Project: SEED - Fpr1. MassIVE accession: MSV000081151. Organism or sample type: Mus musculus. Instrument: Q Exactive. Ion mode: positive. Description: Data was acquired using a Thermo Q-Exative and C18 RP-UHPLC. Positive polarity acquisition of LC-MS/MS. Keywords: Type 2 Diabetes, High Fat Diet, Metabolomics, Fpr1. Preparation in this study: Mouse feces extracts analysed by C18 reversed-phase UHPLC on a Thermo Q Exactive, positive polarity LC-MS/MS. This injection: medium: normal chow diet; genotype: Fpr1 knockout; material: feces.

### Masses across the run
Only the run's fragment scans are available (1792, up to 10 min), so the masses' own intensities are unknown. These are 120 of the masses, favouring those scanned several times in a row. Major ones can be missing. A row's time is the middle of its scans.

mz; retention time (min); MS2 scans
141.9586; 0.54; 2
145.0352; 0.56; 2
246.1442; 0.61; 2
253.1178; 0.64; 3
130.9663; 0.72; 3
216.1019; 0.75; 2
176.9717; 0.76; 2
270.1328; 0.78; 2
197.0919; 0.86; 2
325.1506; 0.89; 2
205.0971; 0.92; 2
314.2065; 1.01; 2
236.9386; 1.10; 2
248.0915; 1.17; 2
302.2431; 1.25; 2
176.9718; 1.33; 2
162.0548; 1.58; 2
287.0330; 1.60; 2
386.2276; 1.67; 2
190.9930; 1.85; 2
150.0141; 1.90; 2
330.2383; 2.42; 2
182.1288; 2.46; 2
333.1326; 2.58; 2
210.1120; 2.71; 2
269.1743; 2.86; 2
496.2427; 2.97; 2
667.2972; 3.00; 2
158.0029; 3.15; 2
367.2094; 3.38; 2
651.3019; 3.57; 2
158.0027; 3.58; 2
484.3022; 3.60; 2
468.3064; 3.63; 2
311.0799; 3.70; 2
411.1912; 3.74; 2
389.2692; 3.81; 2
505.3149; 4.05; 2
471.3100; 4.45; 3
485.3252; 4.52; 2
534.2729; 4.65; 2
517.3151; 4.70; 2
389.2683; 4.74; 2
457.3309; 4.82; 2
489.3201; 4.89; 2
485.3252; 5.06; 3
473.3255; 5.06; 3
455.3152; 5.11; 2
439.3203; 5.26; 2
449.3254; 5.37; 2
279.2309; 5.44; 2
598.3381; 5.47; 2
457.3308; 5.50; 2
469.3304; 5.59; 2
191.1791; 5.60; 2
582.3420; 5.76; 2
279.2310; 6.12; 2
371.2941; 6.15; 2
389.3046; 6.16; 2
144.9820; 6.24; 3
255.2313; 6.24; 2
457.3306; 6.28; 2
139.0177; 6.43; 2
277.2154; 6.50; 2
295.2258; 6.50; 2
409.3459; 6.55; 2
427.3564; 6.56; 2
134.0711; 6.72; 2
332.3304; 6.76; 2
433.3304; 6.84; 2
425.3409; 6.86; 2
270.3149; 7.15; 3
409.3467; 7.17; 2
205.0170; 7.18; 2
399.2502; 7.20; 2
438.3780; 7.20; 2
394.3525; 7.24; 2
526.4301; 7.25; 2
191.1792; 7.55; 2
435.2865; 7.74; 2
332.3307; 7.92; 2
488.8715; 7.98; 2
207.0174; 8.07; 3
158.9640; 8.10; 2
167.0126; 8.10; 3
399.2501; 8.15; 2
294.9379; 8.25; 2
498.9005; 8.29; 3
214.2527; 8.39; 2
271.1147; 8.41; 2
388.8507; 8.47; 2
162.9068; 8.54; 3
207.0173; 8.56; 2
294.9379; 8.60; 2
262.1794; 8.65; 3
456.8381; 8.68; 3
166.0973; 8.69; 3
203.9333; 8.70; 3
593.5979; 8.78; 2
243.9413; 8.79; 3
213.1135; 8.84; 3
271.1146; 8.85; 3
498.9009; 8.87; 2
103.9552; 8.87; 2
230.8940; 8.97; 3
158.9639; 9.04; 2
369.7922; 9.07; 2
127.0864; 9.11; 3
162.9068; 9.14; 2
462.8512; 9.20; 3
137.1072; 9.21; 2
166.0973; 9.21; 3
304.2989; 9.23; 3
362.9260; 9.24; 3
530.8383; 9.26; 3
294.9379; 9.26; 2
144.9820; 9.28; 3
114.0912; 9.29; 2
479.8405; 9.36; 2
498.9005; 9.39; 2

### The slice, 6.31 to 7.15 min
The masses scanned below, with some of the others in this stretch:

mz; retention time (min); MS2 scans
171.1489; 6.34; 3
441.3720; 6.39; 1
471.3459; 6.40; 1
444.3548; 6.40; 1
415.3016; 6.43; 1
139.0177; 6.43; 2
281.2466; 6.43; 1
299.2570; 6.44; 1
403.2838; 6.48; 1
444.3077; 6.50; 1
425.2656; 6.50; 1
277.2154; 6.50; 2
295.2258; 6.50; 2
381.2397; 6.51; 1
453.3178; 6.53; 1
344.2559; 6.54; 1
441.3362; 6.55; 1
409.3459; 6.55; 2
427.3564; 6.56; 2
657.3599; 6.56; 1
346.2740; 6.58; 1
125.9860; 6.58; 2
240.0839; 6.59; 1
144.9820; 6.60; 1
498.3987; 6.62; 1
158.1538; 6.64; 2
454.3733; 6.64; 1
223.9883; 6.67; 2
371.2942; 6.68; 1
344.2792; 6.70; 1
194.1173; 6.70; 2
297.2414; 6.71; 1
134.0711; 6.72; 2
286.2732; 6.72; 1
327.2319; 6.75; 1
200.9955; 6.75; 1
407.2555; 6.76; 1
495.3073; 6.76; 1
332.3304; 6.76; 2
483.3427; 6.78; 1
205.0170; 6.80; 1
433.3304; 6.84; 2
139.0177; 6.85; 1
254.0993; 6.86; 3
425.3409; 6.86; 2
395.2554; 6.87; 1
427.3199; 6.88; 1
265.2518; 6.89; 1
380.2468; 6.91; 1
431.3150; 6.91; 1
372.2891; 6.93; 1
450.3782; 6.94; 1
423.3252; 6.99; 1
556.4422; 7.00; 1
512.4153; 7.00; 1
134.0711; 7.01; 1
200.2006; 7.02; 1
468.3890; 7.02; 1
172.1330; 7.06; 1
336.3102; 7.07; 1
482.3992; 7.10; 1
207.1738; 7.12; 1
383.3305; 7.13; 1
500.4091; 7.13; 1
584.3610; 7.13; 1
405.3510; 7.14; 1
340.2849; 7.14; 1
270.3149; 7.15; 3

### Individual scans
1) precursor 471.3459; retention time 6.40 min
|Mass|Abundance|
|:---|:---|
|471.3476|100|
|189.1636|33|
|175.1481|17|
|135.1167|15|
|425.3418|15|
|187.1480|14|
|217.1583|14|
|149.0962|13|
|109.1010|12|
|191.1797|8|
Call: Tentatively enoxolone, CC1(C(=O)O)CCC2(C)CCC3(C)C(=CC(=O)C4C5(C)CCC(O)C(C)(C)C5CCC43C)C2C1 (C30H46O4, [M+H]+). Confidence 0.51.
Fragment ions:
- m/z 109.1010 C8H13+
- m/z 135.1167 C10H15+
- m/z 149.0962 C10H13O+
- m/z 175.1481 C13H19+
- m/z 187.1480 C14H19+
- m/z 189.1636 C14H21+
- m/z 191.1797 C14H23+
- m/z 217.1583 C15H21O+
- m/z 425.3418 C29H45O2+ (loss of CH2O2)
- m/z 471.3476 C30H47O4+ (precursor)
Structure candidates for C30H46O4 [M+H]+, most likely first:
- enoxolone, CC1(C(=O)O)CCC2(C)CCC3(C)C(=CC(=O)C4C5(C)CCC(O)C(C)(C)C5CCC43C)C2C1: 51%
- CC1(C)CCC2(C(=O)O)CCC3(C)C(=CC(=O)C4C5(C)CCC(O)C(C)(C)C5CCC43C)C2C1: 10%
- Obtusilin, CC1CCC2(C(=O)O)CCC3(C)C(=CC(=O)C4C5(C)CCC(O)C(C)(C)C5CCC43C)C2C1C: 8%
- CC1(C(=O)O)CCC2(C)CCC3(C)C(=CC(=O)C4C5(C)C(O)CCC(C)(C)C5CCC43C)C2C1: 4%
- other: 27%

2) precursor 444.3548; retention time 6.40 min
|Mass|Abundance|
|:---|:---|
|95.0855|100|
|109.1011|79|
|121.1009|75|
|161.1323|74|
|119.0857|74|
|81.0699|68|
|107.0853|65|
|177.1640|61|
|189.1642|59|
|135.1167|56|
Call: Composition C29H47O3+; not identified further. The selected precursor is its M+1 isotope peak. Confidence 0.93.

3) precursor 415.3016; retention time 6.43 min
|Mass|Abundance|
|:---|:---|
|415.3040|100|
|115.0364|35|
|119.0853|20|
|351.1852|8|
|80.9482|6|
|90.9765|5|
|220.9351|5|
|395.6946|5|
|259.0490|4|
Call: Ion formula probably C21H44NaO6+. Another ion of the same compound would help confirm this. Confidence 0.63.
Fragment ions:
- m/z 115.0364 C3H8NaO3+
- m/z 119.0853 C9H11+
- m/z 415.3040 C21H44NaO6+ (precursor)

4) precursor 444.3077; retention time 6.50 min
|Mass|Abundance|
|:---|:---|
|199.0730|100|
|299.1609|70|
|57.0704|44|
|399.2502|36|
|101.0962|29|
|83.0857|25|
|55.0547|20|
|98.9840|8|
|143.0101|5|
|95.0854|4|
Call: Likely formula C20H43O7P ([M+NH4]+, ion C20H47NO7P+). Confidence 0.88. Likely class: Organic phosphoric acids and derivatives.
Fragment ions:
- m/z 55.0547 C4H7+
- m/z 57.0704 C4H9+
- m/z 83.0857 C6H11+
- m/z 95.0854 C7H11+
- m/z 98.9840 H4O4P+
- m/z 101.0962 C6H13O+
- m/z 143.0101 C2H8O5P+
- m/z 199.0730 C6H16O5P+
- m/z 299.1609 C12H28O6P+ (loss of C8H19NO)
- m/z 399.2502 C18H40O7P+ (loss of C2H7N)

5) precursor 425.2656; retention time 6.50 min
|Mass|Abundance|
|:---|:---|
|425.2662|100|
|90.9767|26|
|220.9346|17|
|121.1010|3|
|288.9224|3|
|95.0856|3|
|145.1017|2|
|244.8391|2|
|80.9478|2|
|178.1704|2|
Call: Composition C25H38NaO4+; not identified further. This scan alone may not settle the call.

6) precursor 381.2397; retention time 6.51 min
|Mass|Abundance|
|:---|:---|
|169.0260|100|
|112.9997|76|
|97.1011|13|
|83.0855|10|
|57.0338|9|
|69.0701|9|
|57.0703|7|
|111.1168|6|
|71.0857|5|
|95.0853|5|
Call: Ion formula probably C18H38O6P+. Another ion of the same compound would help confirm this. Confidence 0.69.
Fragment ions:
- m/z 57.0338 C3H5O+
- m/z 57.0703 C4H9+
- m/z 69.0701 C5H9+
- m/z 71.0857 C5H11+
- m/z 83.0855 C6H11+
- m/z 95.0853 C7H11+
- m/z 97.1011 C7H13+
- m/z 111.1168 C8H15+
- m/z 112.9997 CH6O4P+
- m/z 169.0260 C4H10O5P+

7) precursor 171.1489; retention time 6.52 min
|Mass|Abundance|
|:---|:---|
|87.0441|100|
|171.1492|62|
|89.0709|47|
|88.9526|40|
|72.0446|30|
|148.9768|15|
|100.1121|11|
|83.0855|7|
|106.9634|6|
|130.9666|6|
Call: Likely formula C9H18N2O ([M+H]+, ion C9H19N2O+). Some main peaks are unassigned, so the spectrum may be mixed.

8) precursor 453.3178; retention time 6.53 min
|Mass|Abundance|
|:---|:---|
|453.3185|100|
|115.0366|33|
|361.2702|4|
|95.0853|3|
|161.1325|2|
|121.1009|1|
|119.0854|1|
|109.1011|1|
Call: Likely formula C24H46O6 ([M+Na]+, ion C24H46NaO6+). This scan alone may not settle the call. Confidence 0.92.
Fragment ions:
- m/z 95.0853 C7H11+
- m/z 115.0366 C3H8NaO3+
- m/z 161.1325 C12H17+
- m/z 361.2702 C21H38NaO3+ (loss of C3H8O3)
- m/z 453.3185 C24H46NaO6+ (precursor)

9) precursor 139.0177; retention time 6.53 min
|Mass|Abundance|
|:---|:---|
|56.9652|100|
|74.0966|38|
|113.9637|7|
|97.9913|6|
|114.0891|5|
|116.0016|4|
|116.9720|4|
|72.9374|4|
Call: Likely inorganic or metal-containing ion. Confidence 0.80.

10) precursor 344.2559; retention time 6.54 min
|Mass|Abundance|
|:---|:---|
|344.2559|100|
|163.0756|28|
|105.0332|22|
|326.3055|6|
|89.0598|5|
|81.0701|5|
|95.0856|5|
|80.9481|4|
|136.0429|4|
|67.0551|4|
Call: A weak lead: NAE 18:3, C20H35NO2, [M+Na]+. Another ion of the same compound would help confirm this. Confidence 0.85.
Fragment ions:
- m/z 67.0551 C5H7+
- m/z 81.0701 C6H9+
- m/z 95.0856 C7H11+
- m/z 105.0332 C7H5O+
- m/z 163.0756 C10H11O2+
- m/z 344.2559 C20H35NNaO2+ (precursor)

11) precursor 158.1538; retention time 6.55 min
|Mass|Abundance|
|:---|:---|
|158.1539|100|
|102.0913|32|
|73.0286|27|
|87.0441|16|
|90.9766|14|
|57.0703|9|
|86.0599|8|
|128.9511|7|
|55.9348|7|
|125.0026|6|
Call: Ion formula probably C9H20NO+.

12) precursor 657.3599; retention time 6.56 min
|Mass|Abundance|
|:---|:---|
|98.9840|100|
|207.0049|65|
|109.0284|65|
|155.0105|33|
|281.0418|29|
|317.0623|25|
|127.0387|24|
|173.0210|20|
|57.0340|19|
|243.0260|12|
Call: Small ions: 109.0284 C6H5O2+, 57.0340 C3H5O+. Candidate ion formulas, none certain: C35H54NaO10+, score 0.16.

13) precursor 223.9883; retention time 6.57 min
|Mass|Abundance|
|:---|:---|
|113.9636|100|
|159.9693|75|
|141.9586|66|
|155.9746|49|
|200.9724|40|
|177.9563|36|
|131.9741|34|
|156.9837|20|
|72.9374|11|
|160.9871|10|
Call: Likely inorganic or metal-containing ion. Confidence 0.80.

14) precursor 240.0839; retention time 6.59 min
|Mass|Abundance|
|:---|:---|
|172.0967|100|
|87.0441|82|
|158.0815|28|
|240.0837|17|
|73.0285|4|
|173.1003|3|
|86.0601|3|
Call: Ion formula probably C9H15NNaO5+. Another ion of the same compound would help confirm this. Confidence 0.68.
Fragment ions:
- m/z 87.0441 C4H7O2+ (loss of C5H8NNaO3)
- m/z 158.0815 C7H12NO3+ (loss of C2H3NaO2)
- m/z 172.0967 C8H14NO3+ (loss of CHNaO2)
- m/z 240.0837 C9H15NNaO5+ (precursor)

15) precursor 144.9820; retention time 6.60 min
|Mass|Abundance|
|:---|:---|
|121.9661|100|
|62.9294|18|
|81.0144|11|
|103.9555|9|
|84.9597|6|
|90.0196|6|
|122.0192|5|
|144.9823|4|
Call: Likely inorganic or metal-containing ion. Confidence 0.80.

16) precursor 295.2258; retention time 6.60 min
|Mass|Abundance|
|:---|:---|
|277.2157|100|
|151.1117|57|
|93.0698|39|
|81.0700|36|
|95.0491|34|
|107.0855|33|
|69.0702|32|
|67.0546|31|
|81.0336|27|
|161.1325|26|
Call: Likely formula C18H30O3 ([M+H]+, ion C18H31O3+). Confidence 0.99.
Fragment ions:
- m/z 67.0546 C5H7+
- m/z 69.0702 C5H9+
- m/z 81.0336 C5H5O+
- m/z 81.0700 C6H9+
- m/z 93.0698 C7H9+
- m/z 95.0491 C6H7O+
- m/z 107.0855 C8H11+ (loss of C10H20O3)
- m/z 151.1117 C10H15O+ (loss of C8H16O2)
- m/z 161.1325 C12H17+ (loss of C6H14O3)
- m/z 277.2157 C18H29O2+ (loss of H2O)

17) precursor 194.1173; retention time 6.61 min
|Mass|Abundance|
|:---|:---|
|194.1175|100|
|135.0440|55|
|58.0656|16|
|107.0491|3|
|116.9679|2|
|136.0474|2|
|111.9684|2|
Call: Tentatively (4-carboxyphenyl)methyl-trimethylazanium, C[N+](C)(C)Cc1ccc(C(=O)O)cc1 (C11H16NO2, [M]+). Confidence 0.58.
Fragment ions:
- m/z 58.0656 C3H8N+ (loss of C8H8O2)
- m/z 107.0491 C7H7O+ (loss of C4H9NO)
- m/z 135.0440 C8H7O2+ (loss of C3H9N)
- m/z 194.1175 C11H16NO2+ (precursor)
Structure candidates for C11H16NO2 [M]+, most likely first:
- (4-carboxyphenyl)methyl-trimethylazanium, C[N+](C)(C)Cc1ccc(C(=O)O)cc1: 58%
- (3-carboxyphenyl)methyl-trimethylazanium, C[N+](C)(C)Cc1cccc(C(=O)O)c1: 6%
- other: 36%

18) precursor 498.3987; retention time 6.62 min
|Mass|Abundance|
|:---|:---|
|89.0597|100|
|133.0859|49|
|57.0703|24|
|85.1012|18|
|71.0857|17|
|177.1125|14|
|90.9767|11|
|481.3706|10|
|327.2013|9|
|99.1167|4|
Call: [M+NH4]+ of C25H52O8; a weak lead is CCCCCCCCCCCOCCOCCOCCOCCOCCOCCOCCO or something close to it. Confidence 0.69.
Fragment ions:
- m/z 57.0703 C4H9+
- m/z 71.0857 C5H11+
- m/z 85.1012 C6H13+
- m/z 89.0597 C4H9O2+
- m/z 99.1167 C7H15+
- m/z 133.0859 C6H13O3+
- m/z 177.1125 C8H17O4+
- m/z 327.2013 C14H31O8+ (loss of C11H25N)

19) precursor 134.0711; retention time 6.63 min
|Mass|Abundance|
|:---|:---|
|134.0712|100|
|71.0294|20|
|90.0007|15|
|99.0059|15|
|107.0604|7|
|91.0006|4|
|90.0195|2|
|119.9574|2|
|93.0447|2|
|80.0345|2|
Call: Ion formula probably C7H8N3+. Possibly formed in the source.

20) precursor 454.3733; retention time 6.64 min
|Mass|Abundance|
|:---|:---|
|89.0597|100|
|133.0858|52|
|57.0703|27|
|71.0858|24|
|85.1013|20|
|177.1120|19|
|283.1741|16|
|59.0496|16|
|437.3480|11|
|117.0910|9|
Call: [M+NH4]+ of C23H48O7; a weak lead is CCCCCCCCCCCOCCOCCOCCOCCOCCOCCO or something close to it. Confidence 0.66.
Fragment ions:
- m/z 57.0703 C4H9+
- m/z 59.0496 C3H7O+
- m/z 71.0858 C5H11+
- m/z 85.1013 C6H13+
- m/z 89.0597 C4H9O2+
- m/z 117.0910 C6H13O2+
- m/z 133.0858 C6H13O3+
- m/z 177.1120 C8H17O4+
- m/z 283.1741 C12H27O7+ (loss of C11H25N)
- m/z 437.3480 C23H49O7+ (loss of NH3)

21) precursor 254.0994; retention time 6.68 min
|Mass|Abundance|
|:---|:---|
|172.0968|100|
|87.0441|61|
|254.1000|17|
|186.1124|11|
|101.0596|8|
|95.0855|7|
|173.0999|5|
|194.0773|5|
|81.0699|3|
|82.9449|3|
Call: Tentatively 2-[acetyl(2-acetyloxyethyl)amino]ethyl acetate, CC(=O)OCCN(CCOC(C)=O)C(C)=O (C10H17NO5, [M+Na]+). Confidence 0.65.
Fragment ions:
- m/z 87.0441 C4H7O2+ (loss of C6H10NNaO3)
- m/z 95.0855 C7H11+ (loss of C3H6NNaO5)
- m/z 101.0596 C5H9O2+ (loss of C5H8NNaO3)
- m/z 172.0968 C8H14NO3+ (loss of C2H3NaO2)
- m/z 186.1124 C9H16NO3+ (loss of CHNaO2)
- m/z 254.1000 C10H17NNaO5+ (precursor)
Structure candidates for C10H17NO5 [M+Na]+, most likely first:
- 2-[acetyl(2-acetyloxyethyl)amino]ethyl acetate, CC(=O)OCCN(CCOC(C)=O)C(C)=O: 65%
- other: 35%

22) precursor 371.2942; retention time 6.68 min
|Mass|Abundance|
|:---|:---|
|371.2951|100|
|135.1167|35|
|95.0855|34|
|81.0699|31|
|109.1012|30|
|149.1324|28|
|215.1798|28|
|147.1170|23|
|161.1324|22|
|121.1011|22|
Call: Likely Methyl Deoxycholate, COC(=O)CCC(C)C1CCC2C3CCC4CC(O)CCC4(C)C3CC(O)C12C or a close isomer (C25H42O4, [M+H-2H2O]+). Confidence 0.84.
Fragment ions:
- m/z 81.0699 C6H9+
- m/z 95.0855 C7H11+
- m/z 109.1012 C8H13+
- m/z 121.1011 C9H13+
- m/z 135.1167 C10H15+
- m/z 147.1170 C11H15+
- m/z 149.1324 C11H17+
- m/z 161.1324 C12H17+
- m/z 215.1798 C16H23+ (loss of C9H16O2)
- m/z 371.2951 C25H39O2+ (precursor)
Structure candidates, most likely first:
- Methyl Deoxycholate, COC(=O)CCC(C)C1CCC2C3CCC4CC(O)CCC4(C)C3CC(O)C12C as [M+H-2H2O]+: 48%
- COC(=O)CCC(C)C1CCC2C3C(O)CC4CC(O)CCC4(C)C3CCC12C as [M+H-2H2O]+: 6%
- COC(=O)CCC(C)C1CCC2C3CCC4C=CCCC4(C)C3CC(O)C12C as [M+H-H2O]+: 5%
- COC(=O)CCC(C)C1CCC2C3CCC4CC(O)CCC4(C)C3C(O)CC12C as [M+H-2H2O]+: 5%
- CC(CCC(=O)O)C1(C)CCC2C3C(O)CC4CC(O)CCC4(C)C3CCC21C as [M+H-2H2O]+: 3%
- other: 33%

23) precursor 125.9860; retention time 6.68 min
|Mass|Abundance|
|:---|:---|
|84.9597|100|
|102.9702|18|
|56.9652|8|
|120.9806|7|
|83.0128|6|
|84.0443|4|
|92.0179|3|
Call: Probably not a sample metabolite as such: calcium adduct ion, CaC3H4NO2+. Confidence 0.65.

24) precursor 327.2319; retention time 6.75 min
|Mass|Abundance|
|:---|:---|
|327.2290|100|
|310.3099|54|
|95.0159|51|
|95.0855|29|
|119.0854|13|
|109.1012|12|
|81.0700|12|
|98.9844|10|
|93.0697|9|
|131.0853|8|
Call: Small ions: 131.0853 C10H11+, 119.0854 C9H11+, 109.1012 C8H13+, 95.0855 C7H11+, 93.0697 C7H9+, 81.0700 C6H9+.

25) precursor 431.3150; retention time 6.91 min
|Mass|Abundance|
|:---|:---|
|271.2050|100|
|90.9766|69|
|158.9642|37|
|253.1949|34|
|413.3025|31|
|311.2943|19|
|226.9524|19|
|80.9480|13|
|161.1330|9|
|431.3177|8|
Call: Composition C27H43O4+; not identified further. This scan alone may not settle the call.

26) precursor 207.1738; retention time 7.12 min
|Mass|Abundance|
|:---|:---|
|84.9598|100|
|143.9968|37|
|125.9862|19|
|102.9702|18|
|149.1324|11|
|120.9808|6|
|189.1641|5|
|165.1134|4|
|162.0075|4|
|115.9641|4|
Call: Ion formula probably C14H23O+. This scan alone may not settle the call. Some main peaks are unassigned, so the spectrum may be mixed.

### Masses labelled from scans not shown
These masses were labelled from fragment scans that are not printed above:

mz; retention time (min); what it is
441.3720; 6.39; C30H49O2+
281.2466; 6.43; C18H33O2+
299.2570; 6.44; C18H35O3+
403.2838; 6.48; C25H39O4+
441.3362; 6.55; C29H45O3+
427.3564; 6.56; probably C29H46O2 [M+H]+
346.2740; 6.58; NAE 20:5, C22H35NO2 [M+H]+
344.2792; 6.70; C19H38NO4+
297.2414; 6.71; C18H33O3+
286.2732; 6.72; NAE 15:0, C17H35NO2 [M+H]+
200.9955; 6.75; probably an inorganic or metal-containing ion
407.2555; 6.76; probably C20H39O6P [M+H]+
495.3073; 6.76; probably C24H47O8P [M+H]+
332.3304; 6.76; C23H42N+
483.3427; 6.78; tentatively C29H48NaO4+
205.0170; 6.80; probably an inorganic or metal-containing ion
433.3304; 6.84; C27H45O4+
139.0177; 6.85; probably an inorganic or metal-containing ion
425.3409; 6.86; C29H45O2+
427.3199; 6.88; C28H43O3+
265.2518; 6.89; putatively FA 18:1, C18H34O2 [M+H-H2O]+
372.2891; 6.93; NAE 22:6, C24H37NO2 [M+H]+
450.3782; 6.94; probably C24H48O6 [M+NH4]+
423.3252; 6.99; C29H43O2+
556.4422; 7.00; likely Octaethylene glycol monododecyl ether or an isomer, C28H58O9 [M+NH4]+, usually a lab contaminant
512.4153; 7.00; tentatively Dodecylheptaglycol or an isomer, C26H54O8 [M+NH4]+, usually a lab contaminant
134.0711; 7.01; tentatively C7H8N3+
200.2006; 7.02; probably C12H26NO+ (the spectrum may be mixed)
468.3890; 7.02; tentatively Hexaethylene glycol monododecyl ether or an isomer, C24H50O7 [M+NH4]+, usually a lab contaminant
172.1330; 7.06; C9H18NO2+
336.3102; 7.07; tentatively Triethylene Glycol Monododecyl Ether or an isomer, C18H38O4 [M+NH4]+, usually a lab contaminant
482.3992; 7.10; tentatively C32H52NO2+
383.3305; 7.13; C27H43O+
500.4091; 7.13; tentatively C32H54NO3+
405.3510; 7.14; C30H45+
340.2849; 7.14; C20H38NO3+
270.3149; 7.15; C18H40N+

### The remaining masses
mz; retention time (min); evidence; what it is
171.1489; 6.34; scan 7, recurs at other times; probably C9H18N2O [M+H]+ (the spectrum may be mixed) (perhaps background, or a peak's tail)
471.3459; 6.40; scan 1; tentatively enoxolone, C30H46O4 [M+H]+
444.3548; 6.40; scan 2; perhaps an isotope peak of C29H47O3+
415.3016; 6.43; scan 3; tentatively C21H44NaO6+
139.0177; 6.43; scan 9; probably an inorganic or metal-containing ion
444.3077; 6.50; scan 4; probably C20H43O7P [M+NH4]+
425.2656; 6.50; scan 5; probably C25H38NaO4+
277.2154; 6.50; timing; probably [M+H-H2O]+ of the molecule that gives 295.2258 (C18H30O3)
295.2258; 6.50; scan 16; probably C18H30O3 [M+H]+
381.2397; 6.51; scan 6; tentatively C18H38O6P+
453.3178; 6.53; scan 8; probably C24H46O6 [M+Na]+
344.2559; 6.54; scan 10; tentatively NAE 18:3, C20H35NO2 [M+Na]+
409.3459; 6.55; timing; probably [M+H-H2O]+ of the molecule that gives 427.3564 (C29H46O2)
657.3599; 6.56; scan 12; unlabelled
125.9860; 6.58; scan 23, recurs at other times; probably a calcium adduct ion (perhaps background, or a peak's tail)
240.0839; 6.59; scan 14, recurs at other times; tentatively C9H15NNaO5+ (perhaps background, or a peak's tail)
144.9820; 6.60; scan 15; probably an inorganic or metal-containing ion
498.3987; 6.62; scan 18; tentatively CCCCCCCCCCCOCCOCCOCCOCCOCCOCCOCCO or an isomer, C25H52O8 [M+NH4]+, usually a lab contaminant
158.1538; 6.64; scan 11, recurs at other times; tentatively C9H20NO+ (perhaps background, or a peak's tail)
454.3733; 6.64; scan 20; tentatively CCCCCCCCCCCOCCOCCOCCOCCOCCOCCO or an isomer, C23H48O7 [M+NH4]+, usually a lab contaminant
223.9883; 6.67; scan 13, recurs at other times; probably an inorganic or metal-containing ion (perhaps background, or a peak's tail)
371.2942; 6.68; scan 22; likely Methyl Deoxycholate or an isomer, C25H42O4 [M+H-2H2O]+
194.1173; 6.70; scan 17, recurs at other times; tentatively (4-carboxyphenyl)methyl-trimethylazanium, C11H16NO2 [M]+, usually a lab contaminant (perhaps background, or a peak's tail)
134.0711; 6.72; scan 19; tentatively C7H8N3+
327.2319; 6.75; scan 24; unlabelled
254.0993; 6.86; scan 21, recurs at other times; tentatively 2-[acetyl(2-acetyloxyethyl)amino]ethyl acetate, C10H17NO5 [M+Na]+, usually a lab contaminant (perhaps background, or a peak's tail)
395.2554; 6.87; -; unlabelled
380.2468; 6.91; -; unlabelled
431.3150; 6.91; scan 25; probably C27H43O4+
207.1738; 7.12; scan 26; tentatively C14H23O+ (the spectrum may be mixed)
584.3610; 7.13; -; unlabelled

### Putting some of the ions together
- At 6.50 min, 2 masses probably come from one molecule, C18H30O3: 295.2258 [M+H]+ and 277.2154 [M+H-H2O]+.
- At 6.56 min, 2 masses probably come from one molecule, C29H46O2: 427.3564 [M+H]+ and 409.3459 [M+H-H2O]+.